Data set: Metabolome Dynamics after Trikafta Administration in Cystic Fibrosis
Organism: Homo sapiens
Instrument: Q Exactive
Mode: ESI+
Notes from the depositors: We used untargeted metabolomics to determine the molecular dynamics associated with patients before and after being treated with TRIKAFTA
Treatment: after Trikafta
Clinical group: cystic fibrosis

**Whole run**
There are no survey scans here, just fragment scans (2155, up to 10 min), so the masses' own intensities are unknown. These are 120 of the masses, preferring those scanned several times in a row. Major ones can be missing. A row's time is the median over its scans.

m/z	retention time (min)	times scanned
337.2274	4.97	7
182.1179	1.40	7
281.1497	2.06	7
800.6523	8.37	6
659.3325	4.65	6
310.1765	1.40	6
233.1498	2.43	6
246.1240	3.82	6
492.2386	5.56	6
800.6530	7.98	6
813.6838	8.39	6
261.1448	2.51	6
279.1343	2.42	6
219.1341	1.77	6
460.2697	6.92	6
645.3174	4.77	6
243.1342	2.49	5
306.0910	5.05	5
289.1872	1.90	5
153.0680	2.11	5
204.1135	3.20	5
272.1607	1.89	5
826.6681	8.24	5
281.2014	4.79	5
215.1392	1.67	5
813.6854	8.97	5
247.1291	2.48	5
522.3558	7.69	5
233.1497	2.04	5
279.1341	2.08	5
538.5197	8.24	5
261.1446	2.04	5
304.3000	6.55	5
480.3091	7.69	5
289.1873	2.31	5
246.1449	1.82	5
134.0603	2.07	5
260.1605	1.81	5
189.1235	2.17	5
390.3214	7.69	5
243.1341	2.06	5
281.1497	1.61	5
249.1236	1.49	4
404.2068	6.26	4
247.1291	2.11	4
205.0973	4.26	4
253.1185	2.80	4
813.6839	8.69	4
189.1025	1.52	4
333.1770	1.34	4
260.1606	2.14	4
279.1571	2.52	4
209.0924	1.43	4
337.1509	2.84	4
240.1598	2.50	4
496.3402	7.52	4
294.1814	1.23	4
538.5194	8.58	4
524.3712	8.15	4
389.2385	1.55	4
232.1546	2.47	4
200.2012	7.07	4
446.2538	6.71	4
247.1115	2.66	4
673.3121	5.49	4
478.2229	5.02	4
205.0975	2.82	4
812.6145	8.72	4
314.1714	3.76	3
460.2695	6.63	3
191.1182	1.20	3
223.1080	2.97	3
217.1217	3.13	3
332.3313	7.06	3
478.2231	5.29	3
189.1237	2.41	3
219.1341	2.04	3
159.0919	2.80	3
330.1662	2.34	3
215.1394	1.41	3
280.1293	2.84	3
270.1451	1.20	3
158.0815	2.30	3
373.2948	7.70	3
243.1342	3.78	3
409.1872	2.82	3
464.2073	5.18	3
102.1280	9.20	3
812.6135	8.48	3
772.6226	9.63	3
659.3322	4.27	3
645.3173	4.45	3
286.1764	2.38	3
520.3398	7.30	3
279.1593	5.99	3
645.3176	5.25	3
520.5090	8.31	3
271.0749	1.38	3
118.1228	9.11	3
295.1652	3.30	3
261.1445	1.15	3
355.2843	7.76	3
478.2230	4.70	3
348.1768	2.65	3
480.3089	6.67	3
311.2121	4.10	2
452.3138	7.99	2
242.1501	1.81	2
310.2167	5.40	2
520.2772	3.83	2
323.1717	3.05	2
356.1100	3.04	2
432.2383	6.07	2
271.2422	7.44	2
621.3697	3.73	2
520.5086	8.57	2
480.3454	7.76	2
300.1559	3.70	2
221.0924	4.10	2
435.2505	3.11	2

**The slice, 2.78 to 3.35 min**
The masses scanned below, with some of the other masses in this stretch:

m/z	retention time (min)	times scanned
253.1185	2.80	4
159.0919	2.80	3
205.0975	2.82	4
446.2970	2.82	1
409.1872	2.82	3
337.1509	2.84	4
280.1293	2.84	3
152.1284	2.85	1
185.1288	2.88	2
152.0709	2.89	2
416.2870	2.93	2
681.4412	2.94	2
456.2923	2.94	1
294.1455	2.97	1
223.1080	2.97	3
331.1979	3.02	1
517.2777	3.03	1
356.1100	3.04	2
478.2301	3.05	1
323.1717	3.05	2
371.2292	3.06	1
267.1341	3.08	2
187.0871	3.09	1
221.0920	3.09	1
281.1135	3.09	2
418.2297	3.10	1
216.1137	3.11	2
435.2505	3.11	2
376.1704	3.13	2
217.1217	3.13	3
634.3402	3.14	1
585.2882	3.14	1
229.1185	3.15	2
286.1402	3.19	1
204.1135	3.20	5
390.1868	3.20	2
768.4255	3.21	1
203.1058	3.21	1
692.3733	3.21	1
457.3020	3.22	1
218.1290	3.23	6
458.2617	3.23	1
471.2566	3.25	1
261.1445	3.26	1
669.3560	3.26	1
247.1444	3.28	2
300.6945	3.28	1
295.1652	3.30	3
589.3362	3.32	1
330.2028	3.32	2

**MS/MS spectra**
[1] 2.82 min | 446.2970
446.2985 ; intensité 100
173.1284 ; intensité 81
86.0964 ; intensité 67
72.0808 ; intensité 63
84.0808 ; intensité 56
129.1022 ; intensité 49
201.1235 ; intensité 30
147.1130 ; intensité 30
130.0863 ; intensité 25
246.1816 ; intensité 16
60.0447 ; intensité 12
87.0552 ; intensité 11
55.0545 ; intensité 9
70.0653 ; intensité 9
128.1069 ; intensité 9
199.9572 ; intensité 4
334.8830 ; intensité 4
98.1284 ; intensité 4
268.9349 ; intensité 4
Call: Likely formula C20H39N5O6 ([M+H]+, ion C20H40N5O6+).
Annotated peaks:
- 55.0545 = C4H7+
- 60.0447 = C2H6NO+
- 70.0653 = C4H8N+
- 72.0808 = C4H10N+
- 84.0808 = C5H10N+
- 86.0964 = C5H12N+
- 87.0552 = C3H7N2O+
- 128.1069 = C7H14NO+
- 129.1022 = C6H13N2O+
- 130.0863 = C6H12NO2+
- 147.1130 = C6H15N2O2+
- 173.1284 = C8H17N2O2+
- 201.1235 = C9H17N2O3+
- 246.1816 = C11H24N3O3+
- 446.2985 = precursor
Chance of each structure for C20H39N5O6 [M+H]+:
- CC(C)CC(NC(=O)C(N)CO)C(=O)NC(C(=O)NC(CCCCN)C(=O)O)C(C)C (in silico) 0.14
- CCC(C)C(NC(=O)C(N)CO)C(=O)NC(C(=O)NC(CCCCN)C(=O)O)C(C)C (in silico) 0.06
- something else 0.80

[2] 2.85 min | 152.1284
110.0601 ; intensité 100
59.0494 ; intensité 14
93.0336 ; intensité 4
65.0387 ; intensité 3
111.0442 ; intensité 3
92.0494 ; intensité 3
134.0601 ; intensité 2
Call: Composition C6H18NO3+; not identified further. This scan alone may not settle the call. Some main peaks are unassigned, so the spectrum may be mixed.

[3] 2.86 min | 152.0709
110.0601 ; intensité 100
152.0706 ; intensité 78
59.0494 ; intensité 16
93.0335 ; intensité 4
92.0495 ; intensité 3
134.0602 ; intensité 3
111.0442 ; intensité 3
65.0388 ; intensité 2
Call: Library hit: Acetaminophen; C8H9NO2; [M+H]+; CC(=O)Nc1ccc(O)cc1. Ambiguous: 3-Acetamidophenol (CC(=O)Nc1cccc(O)c1) fits too.
Annotated peaks:
- 65.0388 = C5H5+ loss of C3H5NO2
- 92.0495 = C6H6N+ loss of C2H4O2
- 93.0335 = C6H5O+ loss of C2H5NO
- 110.0601 = C6H8NO+ loss of C2H2O
- 111.0442 = C6H7O2+ loss of C2H3N
- 134.0602 = C8H8NO+ loss of H2O
- 152.0706 = precursor

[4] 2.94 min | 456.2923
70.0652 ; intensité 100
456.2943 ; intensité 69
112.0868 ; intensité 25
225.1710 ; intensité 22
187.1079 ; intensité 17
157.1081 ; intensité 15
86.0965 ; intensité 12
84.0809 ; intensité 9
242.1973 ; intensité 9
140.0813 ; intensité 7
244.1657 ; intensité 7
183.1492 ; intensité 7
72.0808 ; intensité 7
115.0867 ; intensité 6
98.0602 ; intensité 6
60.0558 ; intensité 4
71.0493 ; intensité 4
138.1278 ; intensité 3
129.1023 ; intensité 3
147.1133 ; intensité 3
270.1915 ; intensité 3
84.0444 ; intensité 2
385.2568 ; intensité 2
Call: Composition C20H38N7O5+; not identified further.
Annotated peaks:
- 70.0652 = C4H8N+
- 72.0808 = C4H10N+
- 84.0809 = C5H10N+
- 86.0965 = C5H12N+
- 98.0602 = C5H8NO+
- 112.0868 = C5H10N3+
- 115.0867 = C5H11N2O+
- 140.0813 = C6H10N3O+
- 157.1081 = C6H13N4O+
- 183.1492 = C10H19N2O+
- 187.1079 = C8H15N2O3+
- 225.1710 = C11H21N4O+
- 242.1973 = C11H24N5O+
- 244.1657 = C11H22N3O3+
- 456.2943 = precursor

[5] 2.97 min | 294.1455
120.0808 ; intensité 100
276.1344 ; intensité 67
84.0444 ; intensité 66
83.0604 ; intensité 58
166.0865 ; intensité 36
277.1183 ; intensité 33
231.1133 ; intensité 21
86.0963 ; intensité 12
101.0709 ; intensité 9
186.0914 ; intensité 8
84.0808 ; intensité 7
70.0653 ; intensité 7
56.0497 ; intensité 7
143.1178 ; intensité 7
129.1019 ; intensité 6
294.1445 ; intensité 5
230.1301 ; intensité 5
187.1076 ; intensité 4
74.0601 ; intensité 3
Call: Composition C14H20N3O4+; not identified further.
Annotated peaks:
- 56.0497 = C3H6N+
- 70.0653 = C4H8N+
- 83.0604 = C4H7N2+
- 84.0444 = C4H6NO+
- 84.0808 = C5H10N+
- 86.0963 = C5H12N+
- 101.0709 = C4H9N2O+ loss of C10H11NO3
- 120.0808 = C8H10N+ loss of C6H10N2O4
- 129.1019 = C6H13N2O+ loss of C8H7NO3
- 143.1178 = C7H15N2O+ loss of C7H5NO3
- 166.0865 = C9H12NO2+ loss of C5H8N2O2
- 186.0914 = C12H12NO+ loss of C2H8N2O3
- 187.1076 = C8H15N2O3+ loss of C6H5NO
- 231.1133 = C13H15N2O2+ loss of CH5NO2
- 276.1344 = C14H18N3O3+ loss of H2O
- 277.1183 = C14H17N2O4+ loss of NH3
- 294.1445 = precursor

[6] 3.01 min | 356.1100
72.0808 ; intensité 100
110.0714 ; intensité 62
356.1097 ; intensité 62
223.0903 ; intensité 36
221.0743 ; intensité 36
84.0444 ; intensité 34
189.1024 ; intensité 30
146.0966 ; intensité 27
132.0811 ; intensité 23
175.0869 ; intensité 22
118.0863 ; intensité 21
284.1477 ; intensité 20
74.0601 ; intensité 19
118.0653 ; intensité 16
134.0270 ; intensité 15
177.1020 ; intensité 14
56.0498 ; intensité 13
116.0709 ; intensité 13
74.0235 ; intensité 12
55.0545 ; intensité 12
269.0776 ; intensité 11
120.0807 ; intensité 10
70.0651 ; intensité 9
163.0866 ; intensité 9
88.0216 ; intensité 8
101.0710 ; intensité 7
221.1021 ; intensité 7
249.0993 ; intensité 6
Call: Candidate ion formulas, none certain: C15H22N3O3S2+, score 0.54. Top candidate: [M+H]+ of C15H21N3O3S2. Under C15H22N3O3S2+: assigned ions: 269.0776 C12H17N2OS2+, 223.0903 C11H15N2OS+, 221.0743 C11H13N2OS+, 189.1024 C11H13N2O+, 177.1020 C10H13N2O+, 175.0869 C10H11N2O+, 163.0866 C9H11N2O+, 146.0966 C10H12N+, 134.0270 C4H8NO2S+, 132.0811 C9H10N+, 120.0807 C8H10N+, 118.0863 C5H12NO2+, 118.0653 C8H8N+, 116.0709 C5H10NO2+, 110.0714 C5H8N3+, 101.0710 C4H9N2O+, 88.0216 C3H6NS+, 84.0444 C4H6NO+, 74.0601 C3H8NO+, 74.0235 C2H4NO2+, 72.0808 C4H10N+, 70.0651 C4H8N+, 56.0498 C3H6N+, 55.0545 C4H7+.

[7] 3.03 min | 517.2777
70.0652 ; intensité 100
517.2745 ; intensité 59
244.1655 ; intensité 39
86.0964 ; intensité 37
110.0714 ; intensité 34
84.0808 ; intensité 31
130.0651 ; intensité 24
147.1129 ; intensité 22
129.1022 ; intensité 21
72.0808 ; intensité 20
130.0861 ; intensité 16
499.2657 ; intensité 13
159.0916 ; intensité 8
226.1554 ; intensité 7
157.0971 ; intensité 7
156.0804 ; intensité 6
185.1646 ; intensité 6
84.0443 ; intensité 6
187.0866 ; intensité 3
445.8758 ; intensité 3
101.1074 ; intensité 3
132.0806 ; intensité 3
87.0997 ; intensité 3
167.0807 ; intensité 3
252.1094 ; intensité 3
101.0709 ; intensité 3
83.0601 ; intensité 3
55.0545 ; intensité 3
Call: Likely formula C25H36N6O6 ([M+H]+, ion C25H37N6O6+).
Annotated peaks:
- 70.0652 = C4H8N+
- 72.0808 = C4H10N+
- 84.0443 = C4H6NO+
- 84.0808 = C5H10N+
- 86.0964 = C5H12N+
- 110.0714 = C5H8N3+
- 129.1022 = C6H13N2O+
- 130.0651 = C9H8N+
- 130.0861 = C6H12NO2+
- 147.1129 = C6H15N2O2+
- 156.0804 = C11H10N+
- 157.0971 = C7H13N2O2+
- 159.0916 = C10H11N2+
- 185.1646 = C10H21N2O+
- 226.1554 = C11H20N3O2+
- 244.1655 = C11H22N3O3+
- 499.2657 = C25H35N6O5+ loss of H2O
- 517.2745 = precursor
Chance of each structure for C25H36N6O6 [M+H]+:
- NCCCCC(NC(=O)C1CCCN1C(=O)C(CO)NC(=O)C(N)Cc1c[nH]c2ccccc12)C(=O)O (in silico) 0.20
- something else 0.80

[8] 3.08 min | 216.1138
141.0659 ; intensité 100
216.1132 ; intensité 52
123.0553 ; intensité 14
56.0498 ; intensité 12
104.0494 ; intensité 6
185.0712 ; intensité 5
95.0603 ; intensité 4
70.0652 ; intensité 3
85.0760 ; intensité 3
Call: Likely formula C12H13N3O ([M+H]+, ion C12H14N3O+). Some main peaks are unassigned, so the spectrum may be mixed.

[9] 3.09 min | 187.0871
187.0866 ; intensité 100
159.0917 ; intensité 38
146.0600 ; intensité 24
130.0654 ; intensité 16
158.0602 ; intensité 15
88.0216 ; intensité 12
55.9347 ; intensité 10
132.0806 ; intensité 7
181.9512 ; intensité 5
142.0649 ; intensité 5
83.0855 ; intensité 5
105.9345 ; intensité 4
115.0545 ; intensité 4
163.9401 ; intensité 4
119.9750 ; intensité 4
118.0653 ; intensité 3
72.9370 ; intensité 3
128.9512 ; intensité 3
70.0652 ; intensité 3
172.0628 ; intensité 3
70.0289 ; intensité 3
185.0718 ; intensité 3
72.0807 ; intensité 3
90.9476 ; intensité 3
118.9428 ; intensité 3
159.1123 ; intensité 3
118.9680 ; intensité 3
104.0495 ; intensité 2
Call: Composition C11H11N2O+; not identified further.
Annotated peaks:
- 70.0289 = C3H4NO+ loss of C8H7N
- 104.0495 = C7H6N+ loss of C4H5NO
- 115.0545 = C9H7+ loss of C2H4N2O
- 118.0653 = C8H8N+ loss of C3H3NO
- 130.0654 = C9H8N+ loss of C2H3NO
- 132.0806 = C9H10N+ loss of C2HNO
- 142.0649 = C10H8N+ loss of CH3NO
- 146.0600 = C9H8NO+ loss of C2H3N
- 158.0602 = C10H8NO+ loss of CH3N
- 159.0917 = C10H11N2+ loss of CO
- 187.0866 = precursor

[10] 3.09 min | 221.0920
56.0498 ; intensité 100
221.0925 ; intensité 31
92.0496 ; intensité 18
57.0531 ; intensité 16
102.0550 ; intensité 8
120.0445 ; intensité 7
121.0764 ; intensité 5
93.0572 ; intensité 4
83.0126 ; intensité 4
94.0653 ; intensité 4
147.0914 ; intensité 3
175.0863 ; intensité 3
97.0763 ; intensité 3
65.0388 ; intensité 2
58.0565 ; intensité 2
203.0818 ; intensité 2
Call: Likely formula C11H12N2O3 ([M+H]+, ion C11H13N2O3+).
Annotated peaks:
- 56.0498 = C3H6N+ loss of C8H7NO3
- 92.0496 = C6H6N+ loss of C5H7NO3
- 102.0550 = C4H8NO2+ loss of C7H5NO
- 120.0445 = C7H6NO+ loss of C4H7NO2
- 121.0764 = C7H9N2+ loss of C4H4O3
- 221.0925 = precursor

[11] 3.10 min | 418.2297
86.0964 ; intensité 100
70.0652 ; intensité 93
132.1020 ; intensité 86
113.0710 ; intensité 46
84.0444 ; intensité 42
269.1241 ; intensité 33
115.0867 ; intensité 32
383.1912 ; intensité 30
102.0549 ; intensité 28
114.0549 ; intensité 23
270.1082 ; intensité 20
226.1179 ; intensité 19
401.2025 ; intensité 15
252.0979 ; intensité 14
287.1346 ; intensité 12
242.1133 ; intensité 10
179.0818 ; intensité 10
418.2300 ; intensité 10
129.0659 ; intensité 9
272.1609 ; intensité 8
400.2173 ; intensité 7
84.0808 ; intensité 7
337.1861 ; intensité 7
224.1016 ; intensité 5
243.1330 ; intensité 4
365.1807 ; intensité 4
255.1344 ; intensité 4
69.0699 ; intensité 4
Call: Likely formula C17H31N5O7 ([M+H]+, ion C17H32N5O7+). Likely class: Carboxylic acids and derivatives.
Annotated peaks:
- 70.0652 = C4H8N+
- 84.0444 = C4H6NO+
- 84.0808 = C5H10N+
- 86.0964 = C5H12N+
- 102.0549 = C4H8NO2+
- 113.0710 = C5H9N2O+
- 114.0549 = C5H8NO2+
- 115.0867 = C5H11N2O+
- 129.0659 = C5H9N2O2+
- 132.1020 = C6H14NO2+
- 179.0818 = C9H11N2O2+
- 226.1179 = C10H16N3O3+ loss of C7H16N2O4
- 242.1133 = C10H16N3O4+ loss of C7H16N2O3
- 269.1241 = C11H17N4O4+ loss of C6H15NO3
- 270.1082 = C11H16N3O5+ loss of C6H16N2O2
- 272.1609 = C12H22N3O4+ loss of C5H10N2O3
- 287.1346 = C11H19N4O5+ loss of C6H13NO2
- 337.1861 = C16H25N4O4+
- 365.1807 = C17H25N4O5+ loss of 2 H2O + NH3
- 383.1912 = C17H27N4O6+ loss of H2O + NH3
- 401.2025 = C17H29N4O7+ loss of NH3
- 418.2300 = precursor

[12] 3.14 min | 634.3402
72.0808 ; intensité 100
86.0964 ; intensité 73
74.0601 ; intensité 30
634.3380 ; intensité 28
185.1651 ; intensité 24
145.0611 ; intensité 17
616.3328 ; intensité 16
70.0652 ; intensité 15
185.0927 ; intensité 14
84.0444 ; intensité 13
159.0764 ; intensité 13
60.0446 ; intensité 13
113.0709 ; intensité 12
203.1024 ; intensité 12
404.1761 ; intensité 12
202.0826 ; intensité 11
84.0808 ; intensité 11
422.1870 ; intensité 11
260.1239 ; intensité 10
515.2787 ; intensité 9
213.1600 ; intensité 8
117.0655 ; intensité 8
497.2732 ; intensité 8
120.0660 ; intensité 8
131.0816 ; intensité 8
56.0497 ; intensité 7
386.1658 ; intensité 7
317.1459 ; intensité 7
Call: Likely formula C26H47N7O11 ([M+H]+, ion C26H48N7O11+).
Annotated peaks:
- 56.0497 = C3H6N+
- 60.0446 = C2H6NO+
- 70.0652 = C4H8N+
- 72.0808 = C4H10N+
- 74.0601 = C3H8NO+
- 84.0444 = C4H6NO+
- 84.0808 = C5H10N+
- 86.0964 = C5H12N+
- 113.0709 = C5H9N2O+
- 117.0655 = C4H9N2O2+
- 120.0660 = C4H10NO3+
- 131.0816 = C5H11N2O2+
- 145.0611 = C5H9N2O3+
- 159.0764 = C6H11N2O3+
- 185.0927 = C8H13N2O3+
- 185.1651 = C10H21N2O+
- 202.0826 = C7H12N3O4+
- 203.1024 = C8H15N2O4+
- 213.1600 = C11H21N2O2+
- 260.1239 = C10H18N3O5+
- 317.1459 = C12H21N4O6+
- 422.1870 = C15H28N5O9+
- 634.3380 = precursor

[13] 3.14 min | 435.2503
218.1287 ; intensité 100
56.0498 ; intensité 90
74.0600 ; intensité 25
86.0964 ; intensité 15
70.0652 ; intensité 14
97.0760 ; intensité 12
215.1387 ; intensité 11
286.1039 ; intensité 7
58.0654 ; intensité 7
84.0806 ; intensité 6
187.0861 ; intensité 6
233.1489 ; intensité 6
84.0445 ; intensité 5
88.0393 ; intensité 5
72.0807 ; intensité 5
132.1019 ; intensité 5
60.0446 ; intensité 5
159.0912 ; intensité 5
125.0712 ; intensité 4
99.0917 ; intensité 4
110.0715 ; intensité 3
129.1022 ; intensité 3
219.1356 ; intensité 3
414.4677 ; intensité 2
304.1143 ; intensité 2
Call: Composition C24H31N6O2+; not identified further. Likely class: Azoles.
Annotated peaks:
- 56.0498 = C3H6N+
- 58.0654 = C3H8N+
- 60.0446 = C2H6NO+
- 70.0652 = C4H8N+
- 72.0807 = C4H10N+
- 74.0600 = C3H8NO+
- 84.0445 = C4H6NO+
- 84.0806 = C5H10N+
- 86.0964 = C5H12N+
- 88.0393 = C3H6NO2+
- 97.0760 = C5H9N2+
- 125.0712 = C6H9N2O+
- 132.1019 = C6H14NO2+
- 159.0912 = C10H11N2+
- 187.0861 = C11H11N2O+
- 218.1287 = C12H16N3O+

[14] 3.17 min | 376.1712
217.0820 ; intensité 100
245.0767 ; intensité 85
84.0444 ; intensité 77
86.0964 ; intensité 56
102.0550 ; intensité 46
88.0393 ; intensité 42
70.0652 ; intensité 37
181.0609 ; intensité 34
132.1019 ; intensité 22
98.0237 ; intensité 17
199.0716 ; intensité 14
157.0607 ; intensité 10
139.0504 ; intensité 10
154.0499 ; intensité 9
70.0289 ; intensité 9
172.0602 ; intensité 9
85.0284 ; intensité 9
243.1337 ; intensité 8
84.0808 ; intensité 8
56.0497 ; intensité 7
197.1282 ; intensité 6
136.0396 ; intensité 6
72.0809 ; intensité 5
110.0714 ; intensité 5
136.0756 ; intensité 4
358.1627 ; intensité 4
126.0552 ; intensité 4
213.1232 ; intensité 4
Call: Likely formula C15H25N3O8 ([M+H]+, ion C15H26N3O8+). Likely class: Polypeptides.
Annotated peaks:
- 56.0497 = C3H6N+
- 70.0289 = C3H4NO+
- 70.0652 = C4H8N+
- 72.0809 = C4H10N+
- 84.0444 = C4H6NO+
- 84.0808 = C5H10N+
- 85.0284 = C4H5O2+
- 86.0964 = C5H12N+
- 88.0393 = C3H6NO2+
- 98.0237 = C4H4NO2+
- 102.0550 = C4H8NO2+
- 110.0714 = C5H8N3+
- 126.0552 = C6H8NO2+
- 132.1019 = C6H14NO2+
- 136.0396 = C7H6NO2+
- 136.0756 = C8H10NO+
- 139.0504 = C6H7N2O2+
- 154.0499 = C7H8NO3+
- 157.0607 = C6H9N2O3+
- 172.0602 = C7H10NO4+
- 181.0609 = C8H9N2O3+ loss of C7H17NO5
- 197.1282 = C10H17N2O2+ loss of C5H9NO6
- 199.0716 = C8H11N2O4+ loss of C7H15NO4
- 213.1232 = C10H17N2O3+ loss of C5H9NO5
- 217.0820 = C8H13N2O5+ loss of C7H13NO3
- 243.1337 = C11H19N2O4+ loss of C4H7NO4
- 245.0767 = C9H13N2O6+ loss of C6H13NO2
Chance of each structure for C15H25N3O8 [M+H]+:
- Asp-Glu-Leu, CC(C)CC(NC(=O)C(CCC(=O)O)NC(=O)C(N)CC(=O)O)C(=O)O 0.10
- Asp-Glu-Ile, CCC(C)C(NC(=O)C(CCC(=O)O)NC(=O)C(N)CC(=O)O)C(=O)O 0.07
- Glu-Asp-Ile, CCC(C)C(NC(=O)C(CC(=O)O)NC(=O)C(N)CCC(=O)O)C(=O)O 0.04
- something else 0.79

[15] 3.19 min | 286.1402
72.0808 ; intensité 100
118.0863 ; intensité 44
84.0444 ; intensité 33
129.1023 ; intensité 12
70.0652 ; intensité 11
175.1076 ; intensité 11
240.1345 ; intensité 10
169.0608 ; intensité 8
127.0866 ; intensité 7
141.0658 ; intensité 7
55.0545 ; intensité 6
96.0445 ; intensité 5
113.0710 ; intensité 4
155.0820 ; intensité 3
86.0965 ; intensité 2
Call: Likely formula C12H19N3O5 ([M+H]+, ion C12H20N3O5+).
Annotated peaks:
- 55.0545 = C4H7+
- 70.0652 = C4H8N+
- 72.0808 = C4H10N+
- 84.0444 = C4H6NO+
- 96.0445 = C5H6NO+ loss of C7H14N2O4
- 113.0710 = C5H9N2O+ loss of C7H11NO4
- 118.0863 = C5H12NO2+ loss of C7H8N2O3
- 127.0866 = C6H11N2O+ loss of C6H9NO4
- 129.1023 = C6H13N2O+ loss of C6H7NO4
- 141.0658 = C6H9N2O2+ loss of C6H11NO3
- 169.0608 = C7H9N2O3+ loss of C5H11NO2
- 175.1076 = C7H15N2O3+ loss of C5H5NO2
- 240.1345 = C11H18N3O3+ loss of CH2O2
Chance of each structure:
- CC(C)C(NC(=O)CNC(=O)C1CCC(=O)N1)C(=O)O as [M+H]+ (in silico) 0.19
- Glu-Gly-Val, CC(C)C(NC(=O)CNC(=O)C(N)CCC(=O)O)C(=O)O as [M+H-H2O]+ 0.05
- something else 0.76

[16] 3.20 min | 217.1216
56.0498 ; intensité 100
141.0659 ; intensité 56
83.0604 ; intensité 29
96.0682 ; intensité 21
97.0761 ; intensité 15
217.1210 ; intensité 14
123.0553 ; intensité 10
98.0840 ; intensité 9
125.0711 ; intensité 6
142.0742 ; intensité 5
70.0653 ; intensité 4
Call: By mass alone: 97.0761 C5H9N2+, 83.0604 C4H7N2+, 56.0498 C3H6N+.

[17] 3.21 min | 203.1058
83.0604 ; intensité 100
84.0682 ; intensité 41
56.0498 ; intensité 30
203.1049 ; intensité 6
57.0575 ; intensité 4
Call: Candidate ion formulas, none certain: C8H16ClN4+, score 0.13. By mass alone: 83.0604 C4H7N2+, 56.0498 C3H6N+.

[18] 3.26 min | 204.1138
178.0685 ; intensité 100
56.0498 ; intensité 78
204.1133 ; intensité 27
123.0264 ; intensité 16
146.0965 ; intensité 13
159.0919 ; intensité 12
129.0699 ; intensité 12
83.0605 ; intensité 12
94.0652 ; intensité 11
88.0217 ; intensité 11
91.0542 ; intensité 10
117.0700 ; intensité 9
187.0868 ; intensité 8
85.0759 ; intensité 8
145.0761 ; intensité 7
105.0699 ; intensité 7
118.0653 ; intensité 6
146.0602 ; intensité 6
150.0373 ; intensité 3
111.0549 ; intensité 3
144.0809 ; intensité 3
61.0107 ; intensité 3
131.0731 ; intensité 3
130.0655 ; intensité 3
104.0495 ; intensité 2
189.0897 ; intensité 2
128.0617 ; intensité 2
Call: Ion formula probably C11H14N3O+.
Annotated peaks:
- 56.0498 = C3H6N+ loss of C8H8N2O
- 83.0605 = C4H7N2+ loss of C7H7NO
- 85.0759 = C4H9N2+ loss of C7H5NO
- 91.0542 = C7H7+ loss of C4H7N3O
- 94.0652 = C6H8N+ loss of C5H6N2O
- 105.0699 = C8H9+ loss of C3H5N3O
- 117.0700 = C9H9+ loss of C2H5N3O
- 118.0653 = C8H8N+ loss of C3H6N2O
- 129.0699 = C10H9+ loss of CH5N3O
- 145.0761 = C9H9N2+ loss of C2H5NO
- 146.0602 = C9H8NO+ loss of C2H6N2
- 146.0965 = C10H12N+ loss of CH2N2O
- 159.0919 = C10H11N2+ loss of CH3NO
- 187.0868 = C11H11N2O+ loss of NH3
- 204.1133 = precursor

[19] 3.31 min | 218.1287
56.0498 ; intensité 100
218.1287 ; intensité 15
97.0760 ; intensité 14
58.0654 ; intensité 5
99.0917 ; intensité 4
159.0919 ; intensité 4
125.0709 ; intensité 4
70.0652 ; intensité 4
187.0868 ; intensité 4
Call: [M+H]+, C12H15N3O, CNc1c(C)n(C)n(-c2ccccc2)c1=O, Noramidopyrine [level 2].
Annotated peaks:
- 56.0498 = C3H6N+ loss of C9H10N2O
- 58.0654 = C3H8N+ loss of C9H8N2O
- 70.0652 = C4H8N+ loss of C8H8N2O
- 97.0760 = C5H9N2+ loss of C7H7NO
- 159.0919 = C10H11N2+ loss of C2H5NO
- 218.1287 = precursor

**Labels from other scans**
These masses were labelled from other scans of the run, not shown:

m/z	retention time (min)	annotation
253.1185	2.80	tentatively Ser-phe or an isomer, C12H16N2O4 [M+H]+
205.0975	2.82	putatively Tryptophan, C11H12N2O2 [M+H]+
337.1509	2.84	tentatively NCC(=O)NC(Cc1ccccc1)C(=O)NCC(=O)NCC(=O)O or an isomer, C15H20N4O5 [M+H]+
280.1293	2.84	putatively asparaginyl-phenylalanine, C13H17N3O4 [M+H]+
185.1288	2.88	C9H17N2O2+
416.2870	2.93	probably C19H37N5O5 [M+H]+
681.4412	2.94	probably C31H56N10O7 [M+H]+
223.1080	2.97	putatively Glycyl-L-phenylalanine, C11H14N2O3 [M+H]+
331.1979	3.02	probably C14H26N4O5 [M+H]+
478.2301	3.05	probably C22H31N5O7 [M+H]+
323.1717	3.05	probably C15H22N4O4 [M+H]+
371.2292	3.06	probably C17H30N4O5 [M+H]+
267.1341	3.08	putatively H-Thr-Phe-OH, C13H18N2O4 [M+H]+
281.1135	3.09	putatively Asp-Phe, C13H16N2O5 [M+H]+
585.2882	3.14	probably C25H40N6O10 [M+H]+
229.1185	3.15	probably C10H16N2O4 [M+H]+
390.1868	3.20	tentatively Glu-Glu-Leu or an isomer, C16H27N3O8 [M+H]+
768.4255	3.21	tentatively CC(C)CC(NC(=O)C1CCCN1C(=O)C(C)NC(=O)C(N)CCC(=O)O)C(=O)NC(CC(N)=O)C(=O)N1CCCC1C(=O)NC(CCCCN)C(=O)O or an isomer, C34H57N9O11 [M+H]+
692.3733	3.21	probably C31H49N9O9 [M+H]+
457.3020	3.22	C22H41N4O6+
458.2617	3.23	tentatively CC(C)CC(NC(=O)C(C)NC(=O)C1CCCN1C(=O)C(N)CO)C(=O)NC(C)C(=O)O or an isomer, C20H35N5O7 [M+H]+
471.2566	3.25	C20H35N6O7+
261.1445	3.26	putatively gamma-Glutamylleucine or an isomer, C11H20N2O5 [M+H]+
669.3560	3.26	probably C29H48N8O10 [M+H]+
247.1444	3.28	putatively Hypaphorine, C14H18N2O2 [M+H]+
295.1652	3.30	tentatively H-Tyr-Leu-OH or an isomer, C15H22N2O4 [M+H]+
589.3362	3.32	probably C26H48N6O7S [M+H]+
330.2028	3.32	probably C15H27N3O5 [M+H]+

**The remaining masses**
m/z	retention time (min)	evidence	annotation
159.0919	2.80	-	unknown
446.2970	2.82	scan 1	probably C20H39N5O6 [M+H]+
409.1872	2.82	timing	probably [2M+H]+ of the molecule that gives 205.0975 (putatively Tryptophan)
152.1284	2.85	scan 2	probably C6H18NO3+ (the spectrum may be mixed)
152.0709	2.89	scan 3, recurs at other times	putatively Acetaminophen or an isomer, C8H9NO2 [M+H]+ (perhaps background, or a peak's tail)
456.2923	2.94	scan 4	C20H38N7O5+
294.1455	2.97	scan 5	C14H20N3O4+
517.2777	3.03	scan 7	probably C25H36N6O6 [M+H]+
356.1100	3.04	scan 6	unknown
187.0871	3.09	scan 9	C11H11N2O+
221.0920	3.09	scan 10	probably C11H12N2O3 [M+H]+
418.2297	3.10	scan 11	probably C17H31N5O7 [M+H]+
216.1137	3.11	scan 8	probably C12H13N3O [M+H]+ (the spectrum may be mixed)
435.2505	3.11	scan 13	C24H31N6O2+
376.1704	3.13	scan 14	probably C15H25N3O8 [M+H]+
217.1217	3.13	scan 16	unknown
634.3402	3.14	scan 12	probably C26H47N7O11 [M+H]+
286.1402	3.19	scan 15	probably C12H19N3O5 [M+H]+
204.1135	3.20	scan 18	tentatively C11H14N3O+
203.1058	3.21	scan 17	unknown
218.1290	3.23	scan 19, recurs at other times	putatively Noramidopyrine, C12H15N3O [M+H]+ (perhaps background, or a peak's tail)
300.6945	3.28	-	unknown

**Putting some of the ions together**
- At 2.82 min, 2 masses probably come from one molecule, putatively Tryptophan (C11H12N2O2): 205.0975 [M+H]+ and 409.1872 [2M+H]+.